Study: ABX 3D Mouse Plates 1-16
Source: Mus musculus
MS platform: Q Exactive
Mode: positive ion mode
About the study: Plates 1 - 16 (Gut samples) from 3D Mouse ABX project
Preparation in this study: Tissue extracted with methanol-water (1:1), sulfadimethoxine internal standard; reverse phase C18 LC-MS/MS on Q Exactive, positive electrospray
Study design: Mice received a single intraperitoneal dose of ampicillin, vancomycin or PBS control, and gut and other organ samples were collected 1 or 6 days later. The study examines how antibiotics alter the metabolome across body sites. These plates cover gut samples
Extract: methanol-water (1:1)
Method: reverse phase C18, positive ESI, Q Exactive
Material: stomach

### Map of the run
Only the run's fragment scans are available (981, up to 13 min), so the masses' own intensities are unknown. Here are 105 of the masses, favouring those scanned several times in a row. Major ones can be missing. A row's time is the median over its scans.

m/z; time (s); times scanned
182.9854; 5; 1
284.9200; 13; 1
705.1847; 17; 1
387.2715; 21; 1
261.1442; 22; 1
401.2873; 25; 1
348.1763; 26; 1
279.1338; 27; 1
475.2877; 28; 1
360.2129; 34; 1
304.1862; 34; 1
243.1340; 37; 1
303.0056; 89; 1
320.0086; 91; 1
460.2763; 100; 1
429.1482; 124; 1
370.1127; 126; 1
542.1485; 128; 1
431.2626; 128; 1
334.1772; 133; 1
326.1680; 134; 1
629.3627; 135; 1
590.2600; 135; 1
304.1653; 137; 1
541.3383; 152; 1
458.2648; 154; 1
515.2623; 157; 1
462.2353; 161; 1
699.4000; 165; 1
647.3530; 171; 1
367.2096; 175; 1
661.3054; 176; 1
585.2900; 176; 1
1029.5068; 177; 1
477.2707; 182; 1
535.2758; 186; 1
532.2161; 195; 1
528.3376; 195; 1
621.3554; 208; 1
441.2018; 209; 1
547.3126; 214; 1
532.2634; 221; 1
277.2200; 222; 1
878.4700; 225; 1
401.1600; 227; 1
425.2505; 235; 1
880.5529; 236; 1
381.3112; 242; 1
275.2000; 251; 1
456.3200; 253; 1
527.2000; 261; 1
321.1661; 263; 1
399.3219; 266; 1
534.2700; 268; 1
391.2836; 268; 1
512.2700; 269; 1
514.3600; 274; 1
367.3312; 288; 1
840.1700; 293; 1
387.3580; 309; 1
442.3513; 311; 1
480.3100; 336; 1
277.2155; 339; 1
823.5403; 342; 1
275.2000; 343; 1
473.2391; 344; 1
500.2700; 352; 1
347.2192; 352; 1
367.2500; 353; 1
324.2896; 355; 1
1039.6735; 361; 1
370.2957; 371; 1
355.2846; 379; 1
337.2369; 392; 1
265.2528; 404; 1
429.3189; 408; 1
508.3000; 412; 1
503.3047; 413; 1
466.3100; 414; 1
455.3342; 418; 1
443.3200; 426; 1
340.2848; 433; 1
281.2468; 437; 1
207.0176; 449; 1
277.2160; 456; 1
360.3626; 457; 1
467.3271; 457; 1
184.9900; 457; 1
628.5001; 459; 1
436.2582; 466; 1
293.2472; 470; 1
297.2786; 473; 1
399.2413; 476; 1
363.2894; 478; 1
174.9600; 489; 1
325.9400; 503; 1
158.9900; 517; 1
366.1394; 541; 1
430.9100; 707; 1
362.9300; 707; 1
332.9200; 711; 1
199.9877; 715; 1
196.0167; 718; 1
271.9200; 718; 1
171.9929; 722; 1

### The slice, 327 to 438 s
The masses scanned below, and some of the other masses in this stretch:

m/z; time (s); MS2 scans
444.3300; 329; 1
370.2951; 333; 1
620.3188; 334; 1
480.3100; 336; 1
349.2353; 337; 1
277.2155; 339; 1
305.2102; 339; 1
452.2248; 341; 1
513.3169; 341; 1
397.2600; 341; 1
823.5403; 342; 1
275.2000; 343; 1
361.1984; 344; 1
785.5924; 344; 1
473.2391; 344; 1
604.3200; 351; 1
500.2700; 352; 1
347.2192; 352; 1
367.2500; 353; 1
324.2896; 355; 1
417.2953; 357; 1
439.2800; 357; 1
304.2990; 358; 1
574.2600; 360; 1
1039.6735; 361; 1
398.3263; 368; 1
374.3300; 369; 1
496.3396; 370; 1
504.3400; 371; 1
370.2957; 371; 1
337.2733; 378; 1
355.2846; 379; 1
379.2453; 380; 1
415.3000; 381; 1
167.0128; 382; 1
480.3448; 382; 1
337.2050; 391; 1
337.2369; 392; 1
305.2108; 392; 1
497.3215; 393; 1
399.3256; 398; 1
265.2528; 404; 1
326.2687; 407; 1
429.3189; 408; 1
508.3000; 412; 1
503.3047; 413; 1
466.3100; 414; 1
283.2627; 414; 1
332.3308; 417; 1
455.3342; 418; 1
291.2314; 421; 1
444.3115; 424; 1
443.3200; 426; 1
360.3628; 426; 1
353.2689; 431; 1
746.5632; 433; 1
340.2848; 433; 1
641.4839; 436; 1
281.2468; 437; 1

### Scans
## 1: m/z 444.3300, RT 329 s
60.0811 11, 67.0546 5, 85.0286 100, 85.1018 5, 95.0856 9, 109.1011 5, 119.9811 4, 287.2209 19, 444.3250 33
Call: Lipid: CAR 17:1;O2 (C24H45NO6, [M+H]+). The places of the oxygens and of any double bond are not determined.
Annotated peaks: 287.2209 C16H31O4+; 109.1011 C8H13+; 95.0856 C7H11+; 85.1018 C6H13+; 85.0286 C4H5O2+; 67.0546 C5H7+; 60.0811 C3H10N+

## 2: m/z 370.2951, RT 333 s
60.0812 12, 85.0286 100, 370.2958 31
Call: acylcarnitine; CAR 14:1; C21H39NO4; [M+H]+.
Annotated peaks: 370.2958 precursor; 85.0286 C4H5O2+; 60.0812 C3H10N+

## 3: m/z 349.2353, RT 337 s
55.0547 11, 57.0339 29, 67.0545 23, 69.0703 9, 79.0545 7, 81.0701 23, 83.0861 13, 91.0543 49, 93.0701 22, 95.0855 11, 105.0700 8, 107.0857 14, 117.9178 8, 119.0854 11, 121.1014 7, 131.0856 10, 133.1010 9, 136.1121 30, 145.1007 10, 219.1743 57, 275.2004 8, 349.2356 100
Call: Composition C21H33O4+; not identified further. (p = 0.98).
Annotated peaks: 349.2356 precursor; 275.2004 C18H27O2+ loss of C3H6O2; 219.1743 C15H23O+; 145.1007 C11H13+; 133.1010 C10H13+; 131.0856 C10H11+; 121.1014 C9H13+; 119.0854 C9H11+; 107.0857 C8H11+; 105.0700 C8H9+; 95.0855 C7H11+; 93.0701 C7H9+; 91.0543 C7H7+; 83.0861 C6H11+; 81.0701 C6H9+; 79.0545 C6H7+; 69.0703 C5H9+; 67.0545 C5H7+; 57.0339 C3H5O+; 55.0547 C4H7+

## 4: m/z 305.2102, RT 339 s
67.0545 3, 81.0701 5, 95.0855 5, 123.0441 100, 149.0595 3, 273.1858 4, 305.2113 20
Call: Best ion formula, uncertain: C19H29O3+. (p = 0.79).
Annotated peaks: 305.2113 precursor; 123.0441 C7H7O2+; 95.0855 C7H11+; 81.0701 C6H9+

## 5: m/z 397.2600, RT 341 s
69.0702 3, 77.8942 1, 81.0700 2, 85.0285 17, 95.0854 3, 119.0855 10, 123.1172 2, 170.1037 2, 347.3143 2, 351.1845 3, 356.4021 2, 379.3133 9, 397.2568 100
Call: By mass alone: 170.1037 C6H12N5O+, 123.1172 C9H15+, 119.0855 C9H11+, 95.0854 C7H11+, 85.0285 C4H5O2+, 81.0700 C6H9+, 69.0702 C5H9+.

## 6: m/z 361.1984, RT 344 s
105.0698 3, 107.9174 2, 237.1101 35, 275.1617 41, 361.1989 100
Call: Composition C19H30NaO5+; not identified further. (p = 0.93).
Annotated peaks: 361.1989 precursor; 275.1617 C15H24NaO3+ loss of C4H6O2; 237.1101 C11H18NaO4+; 105.0698 C8H9+
Candidates for C19H30O5 [M+Na]+, with the chance of each: Lapiferine, CC=CC(=O)OC1CC2OC2C(O)C2(C)CCC(O)(C(C)C)C12C: 0.33; something else: 0.67

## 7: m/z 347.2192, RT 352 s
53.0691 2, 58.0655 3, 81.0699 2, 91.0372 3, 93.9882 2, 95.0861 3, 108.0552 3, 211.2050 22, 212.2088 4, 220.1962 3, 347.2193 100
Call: Best ion formula, uncertain: C19H32NaO4+. Another ion of the same compound would help confirm this. (p = 0.71).
Annotated peaks: 347.2193 precursor; 211.2050 C14H27O+; 95.0861 C7H11+; 81.0699 C6H9+

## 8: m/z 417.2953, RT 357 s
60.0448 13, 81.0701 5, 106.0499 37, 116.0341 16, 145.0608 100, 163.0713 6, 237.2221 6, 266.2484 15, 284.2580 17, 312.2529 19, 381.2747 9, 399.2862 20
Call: C21H41N2O6+; most likely C21H40N2O6 as [M+H]+. No structure assigned. (p = 0.99).
Annotated peaks: 399.2862 C21H39N2O5+ loss of H2O; 381.2747 C21H37N2O4+ loss of 2 H2O; 312.2529 C18H34NO3+; 284.2580 C17H34NO2+; 266.2484 C17H32NO+; 237.2221 C16H29O+; 163.0713 C5H11N2O4+; 145.0608 C5H9N2O3+; 116.0341 C4H6NO3+; 106.0499 C3H8NO3+; 81.0701 C6H9+; 60.0448 C2H6NO+
Candidates for C21H40N2O6 [M+H]+, with the chance of each: CCCCCCCCCCCCCC(O)CC(=O)NCC(=O)NC(CO)C(=O)O (in silico): 0.15; CC(C)CCCCCCCCCCC(O)CC(=O)NCC(=O)NC(CO)C(=O)O (in silico): 0.06; something else: 0.79

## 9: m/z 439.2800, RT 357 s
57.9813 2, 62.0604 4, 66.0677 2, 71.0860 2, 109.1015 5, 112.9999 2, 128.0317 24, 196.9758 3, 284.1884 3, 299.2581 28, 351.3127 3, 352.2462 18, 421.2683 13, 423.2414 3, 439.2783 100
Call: Best ion formula, uncertain: C21H40N2NaO6+. (p = 0.73).
Annotated peaks: 439.2783 precursor; 421.2683 C21H38N2NaO5+ loss of H2O; 352.2462 C18H35NNaO4+ loss of C3H5NO2; 299.2581 C18H35O3+; 128.0317 C3H7NNaO3+; 109.1015 C8H13+; 71.0860 C5H11+; 62.0604 C2H8NO+

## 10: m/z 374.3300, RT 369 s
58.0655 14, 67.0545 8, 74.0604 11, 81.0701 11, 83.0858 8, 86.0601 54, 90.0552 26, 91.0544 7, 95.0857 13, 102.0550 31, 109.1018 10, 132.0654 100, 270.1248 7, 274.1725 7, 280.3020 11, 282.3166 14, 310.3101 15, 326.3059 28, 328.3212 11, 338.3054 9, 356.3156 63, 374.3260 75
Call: By mass alone: 132.0654 C5H10NO3+, 109.1018 C8H13+, 102.0550 C4H8NO2+, 95.0857 C7H11+, 91.0544 C7H7+, 90.0552 C3H8NO2+, 86.0601 C4H8NO+, 83.0858 C6H11+, 81.0701 C6H9+, 74.0604 C3H8NO+, 67.0545 C5H7+, 58.0655 C3H8N+.

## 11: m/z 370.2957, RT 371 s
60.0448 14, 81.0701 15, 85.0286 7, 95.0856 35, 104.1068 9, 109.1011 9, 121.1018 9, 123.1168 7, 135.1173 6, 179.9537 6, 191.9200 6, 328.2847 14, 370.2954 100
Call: Composition C21H40NO4+; not identified further. (p = 0.97).
Annotated peaks: 370.2954 precursor; 328.2847 C19H38NO3+ loss of C2H2O; 135.1173 C10H15+; 123.1168 C9H15+; 121.1018 C9H13+; 109.1011 C8H13+; 104.1068 C5H14NO+; 95.0856 C7H11+; 85.0286 C4H5O2+; 81.0701 C6H9+; 60.0448 C2H6NO+

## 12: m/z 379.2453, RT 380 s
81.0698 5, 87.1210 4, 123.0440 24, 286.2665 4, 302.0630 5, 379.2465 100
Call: Best ion formula, uncertain: C20H36NaO5+. (p = 0.64).
Annotated peaks: 379.2465 precursor; 123.0440 C7H7O2+; 81.0698 C6H9+
Candidates for C20H36O5 [M+Na]+, with the chance of each: CC=C(C)C(=O)OC1C(C(C)(C)O)CCC(C)CCCC(C)(O)C1O: 0.22; something else: 0.78

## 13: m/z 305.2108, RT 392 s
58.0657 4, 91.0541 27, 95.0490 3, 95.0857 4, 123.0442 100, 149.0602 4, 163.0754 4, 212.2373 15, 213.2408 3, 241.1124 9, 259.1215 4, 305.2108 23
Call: Composition C19H29O3+; not identified further. (p = 0.95).
Annotated peaks: 305.2108 precursor; 149.0602 C9H9O2+; 123.0442 C7H7O2+; 91.0541 C7H7+

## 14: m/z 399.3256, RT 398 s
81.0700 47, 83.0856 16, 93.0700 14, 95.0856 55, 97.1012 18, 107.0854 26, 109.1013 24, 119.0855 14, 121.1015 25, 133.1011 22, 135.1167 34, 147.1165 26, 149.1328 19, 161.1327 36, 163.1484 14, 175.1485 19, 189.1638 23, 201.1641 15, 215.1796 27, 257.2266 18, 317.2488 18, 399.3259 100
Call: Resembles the [M+H-2H2O]+ spectrum of ChenoDeoxyCholic acid (CC(CCC(=O)O)C1CCC2C3C(O)CC4CC(O)CCC4(C)C3CCC12C, m/z 357.2788); the precursor differs by +C3H6. Ion formula C27H43O2+. The formula is firmer than the structure.
Annotated peaks: 399.3259 precursor; 317.2488 C21H33O2+ loss of C6H10; 257.2266 C19H29+; 215.1796 C16H23+; 201.1641 C15H21+; 189.1638 C14H21+; 175.1485 C13H19+; 163.1484 C12H19+; 161.1327 C12H17+; 149.1328 C11H17+; 147.1165 C11H15+; 135.1167 C10H15+; 133.1011 C10H13+; 121.1015 C9H13+; 119.0855 C9H11+; 109.1013 C8H13+; 107.0854 C8H11+; 97.1012 C7H13+; 95.0856 C7H11+; 93.0700 C7H9+; 83.0856 C6H11+; 81.0700 C6H9+

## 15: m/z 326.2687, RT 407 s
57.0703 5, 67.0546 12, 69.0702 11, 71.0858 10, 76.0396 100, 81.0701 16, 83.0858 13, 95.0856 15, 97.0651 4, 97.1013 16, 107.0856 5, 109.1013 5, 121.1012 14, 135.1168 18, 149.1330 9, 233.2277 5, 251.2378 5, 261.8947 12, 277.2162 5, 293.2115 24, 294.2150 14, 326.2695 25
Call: Composition C19H36NO3+; not identified further. (p = 1.00).
Annotated peaks: 326.2695 precursor; 277.2162 C18H29O2+; 251.2378 C17H31O+ loss of C2H5NO2; 233.2277 C17H29+ loss of C2H7NO3; 149.1330 C11H17+; 135.1168 C10H15+; 121.1012 C9H13+; 109.1013 C8H13+; 107.0856 C8H11+; 97.1013 C7H13+; 97.0651 C6H9O+; 95.0856 C7H11+; 83.0858 C6H11+; 81.0701 C6H9+; 76.0396 C2H6NO2+; 71.0858 C5H11+; 69.0702 C5H9+; 67.0546 C5H7+; 57.0703 C4H9+

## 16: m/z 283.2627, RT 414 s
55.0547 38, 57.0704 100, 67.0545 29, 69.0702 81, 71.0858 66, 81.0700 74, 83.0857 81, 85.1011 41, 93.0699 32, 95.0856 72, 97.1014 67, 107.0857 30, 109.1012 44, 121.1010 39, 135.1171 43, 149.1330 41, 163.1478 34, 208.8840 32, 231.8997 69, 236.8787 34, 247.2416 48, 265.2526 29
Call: Level 3: C18H34O2 | [M+H]+ | FA 18:1 or isomer. Double-bond position and branching are not determined.
Annotated peaks: 265.2526 C18H33O+ loss of H2O; 247.2416 C18H31+ loss of 2 H2O; 149.1330 C11H17+; 135.1171 C10H15+; 121.1010 C9H13+; 109.1012 C8H13+; 107.0857 C8H11+; 97.1014 C7H13+; 95.0856 C7H11+; 93.0699 C7H9+; 85.1011 C6H13+; 83.0857 C6H11+; 81.0700 C6H9+; 71.0858 C5H11+; 69.0702 C5H9+; 67.0545 C5H7+; 57.0704 C4H9+; 55.0547 C4H7+

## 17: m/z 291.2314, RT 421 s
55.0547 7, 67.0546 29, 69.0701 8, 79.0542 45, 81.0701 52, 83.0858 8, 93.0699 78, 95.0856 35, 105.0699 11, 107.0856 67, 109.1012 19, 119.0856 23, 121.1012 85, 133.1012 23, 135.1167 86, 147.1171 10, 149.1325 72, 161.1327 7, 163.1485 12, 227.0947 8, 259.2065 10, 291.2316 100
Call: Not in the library, but it fragments like FA 18:4 ethyl ester offset by -14.0157 = -CH2. Likely C19H30O2, observed as [M+H]+. Reads as one CH2 fewer (demethylated form or lower homolog). The formula is firmer than the structure.
Annotated peaks: 291.2316 precursor; 259.2065 C18H27O+ loss of CH4O; 163.1485 C12H19+; 161.1327 C12H17+; 149.1325 C11H17+; 147.1171 C11H15+; 135.1167 C10H15+; 133.1012 C10H13+; 121.1012 C9H13+; 119.0856 C9H11+; 109.1012 C8H13+; 107.0856 C8H11+; 105.0699 C8H9+; 95.0856 C7H11+; 93.0699 C7H9+; 83.0858 C6H11+; 81.0701 C6H9+; 79.0542 C6H7+; 69.0701 C5H9+; 67.0546 C5H7+; 55.0547 C4H7+

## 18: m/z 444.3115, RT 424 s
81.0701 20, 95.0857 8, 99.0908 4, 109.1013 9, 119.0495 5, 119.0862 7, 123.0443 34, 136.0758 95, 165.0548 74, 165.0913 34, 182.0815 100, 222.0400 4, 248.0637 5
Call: [M+H]+ of FA 18:2 amide of tyrosine, C27H41NO4; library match, given at the level the spectrum supports.
Annotated peaks: 182.0815 C9H12NO3+; 165.0913 C10H13O2+; 165.0548 C9H9O3+; 136.0758 C8H10NO+; 123.0443 C7H7O2+; 119.0495 C8H7O+; 109.1013 C8H13+; 95.0857 C7H11+; 81.0701 C6H9+

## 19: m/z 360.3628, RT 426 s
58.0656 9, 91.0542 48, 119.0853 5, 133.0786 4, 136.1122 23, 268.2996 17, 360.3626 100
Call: Composition C25H46N+; not identified further. (p = 1.00).
Annotated peaks: 360.3626 precursor; 268.2996 C18H38N+ loss of C7H8; 136.1122 C9H14N+; 119.0853 C9H11+; 91.0542 C7H7+; 58.0656 C3H8N+

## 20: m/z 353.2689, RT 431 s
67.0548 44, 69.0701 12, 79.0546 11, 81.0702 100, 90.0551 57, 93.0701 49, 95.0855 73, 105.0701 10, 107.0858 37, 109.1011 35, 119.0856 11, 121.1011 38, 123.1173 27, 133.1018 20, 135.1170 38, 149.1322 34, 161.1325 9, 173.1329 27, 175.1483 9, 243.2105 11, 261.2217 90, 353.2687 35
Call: C21H37O4+; most likely C21H36O4 as [M+H]+. No structure assigned. (p = 0.92).
Annotated peaks: 353.2687 precursor; 261.2217 C18H29O+ loss of C3H8O3; 243.2105 C18H27+; 175.1483 C13H19+; 173.1329 C13H17+; 161.1325 C12H17+; 149.1322 C11H17+; 135.1170 C10H15+; 133.1018 C10H13+; 123.1173 C9H15+; 121.1011 C9H13+; 119.0856 C9H11+; 109.1011 C8H13+; 107.0858 C8H11+; 105.0701 C8H9+; 95.0855 C7H11+; 93.0701 C7H9+; 81.0702 C6H9+; 79.0546 C6H7+; 69.0701 C5H9+; 67.0548 C5H7+

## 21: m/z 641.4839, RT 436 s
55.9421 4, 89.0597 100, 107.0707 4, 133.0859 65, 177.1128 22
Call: Composition C33H69O11+; not identified further. (p = 0.96).
Annotated peaks: 177.1128 C8H17O4+; 133.0859 C6H13O3+; 107.0707 C4H11O3+; 89.0597 C4H9O2+

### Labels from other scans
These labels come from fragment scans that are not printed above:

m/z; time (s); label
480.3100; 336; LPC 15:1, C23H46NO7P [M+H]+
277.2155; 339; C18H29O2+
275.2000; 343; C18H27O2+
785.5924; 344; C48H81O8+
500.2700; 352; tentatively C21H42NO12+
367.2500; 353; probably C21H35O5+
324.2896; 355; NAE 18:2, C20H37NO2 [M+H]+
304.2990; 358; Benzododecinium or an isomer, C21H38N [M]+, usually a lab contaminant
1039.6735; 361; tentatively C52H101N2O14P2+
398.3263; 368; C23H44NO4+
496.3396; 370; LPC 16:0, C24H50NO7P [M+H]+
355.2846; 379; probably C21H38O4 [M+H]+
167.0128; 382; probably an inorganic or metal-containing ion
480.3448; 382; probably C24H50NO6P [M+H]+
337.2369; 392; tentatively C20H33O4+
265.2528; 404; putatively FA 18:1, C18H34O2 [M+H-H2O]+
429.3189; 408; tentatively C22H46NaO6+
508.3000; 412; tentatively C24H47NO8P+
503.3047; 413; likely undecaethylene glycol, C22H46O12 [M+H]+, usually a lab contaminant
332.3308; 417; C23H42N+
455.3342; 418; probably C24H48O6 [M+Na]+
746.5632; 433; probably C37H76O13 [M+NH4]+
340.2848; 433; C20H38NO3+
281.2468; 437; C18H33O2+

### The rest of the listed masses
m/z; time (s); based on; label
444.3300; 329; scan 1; CAR 17:1;O2, C24H45NO6 [M+H]+
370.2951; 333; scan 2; CAR 14:1, C21H39NO4 [M+H]+
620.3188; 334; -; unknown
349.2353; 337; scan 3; C21H33O4+
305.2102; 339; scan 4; tentatively C19H29O3+
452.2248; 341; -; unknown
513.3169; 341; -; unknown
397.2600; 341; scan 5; unknown
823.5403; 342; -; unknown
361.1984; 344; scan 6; C19H30NaO5+
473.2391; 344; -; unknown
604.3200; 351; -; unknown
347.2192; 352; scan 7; tentatively C19H32NaO4+
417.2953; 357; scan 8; probably C21H40N2O6 [M+H]+
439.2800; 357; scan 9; tentatively C21H40N2NaO6+
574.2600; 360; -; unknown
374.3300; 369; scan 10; unknown
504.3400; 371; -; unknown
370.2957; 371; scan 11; C21H40NO4+
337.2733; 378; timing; probably [M+H-H2O]+ of the molecule that gives 355.2846 (C21H38O4)
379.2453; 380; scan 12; tentatively C20H36NaO5+
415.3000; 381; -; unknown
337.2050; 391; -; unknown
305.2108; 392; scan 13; C19H29O3+
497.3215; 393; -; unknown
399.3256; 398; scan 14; C27H43O2+
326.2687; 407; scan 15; C19H36NO3+
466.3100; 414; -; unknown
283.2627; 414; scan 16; tentatively FA 18:1 or an isomer, C18H34O2 [M+H]+
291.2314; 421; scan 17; probably C19H30O2 [M+H]+
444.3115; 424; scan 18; putatively FA 18:2 amide of tyrosine, C27H41NO4 [M+H]+
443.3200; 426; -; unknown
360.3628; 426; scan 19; C25H46N+
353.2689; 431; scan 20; probably C21H36O4 [M+H]+
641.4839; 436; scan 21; C33H69O11+

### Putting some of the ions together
- At 379 s, 2 masses probably come from one molecule, C21H38O4: 355.2846 [M+H]+ and 337.2733 [M+H-H2O]+.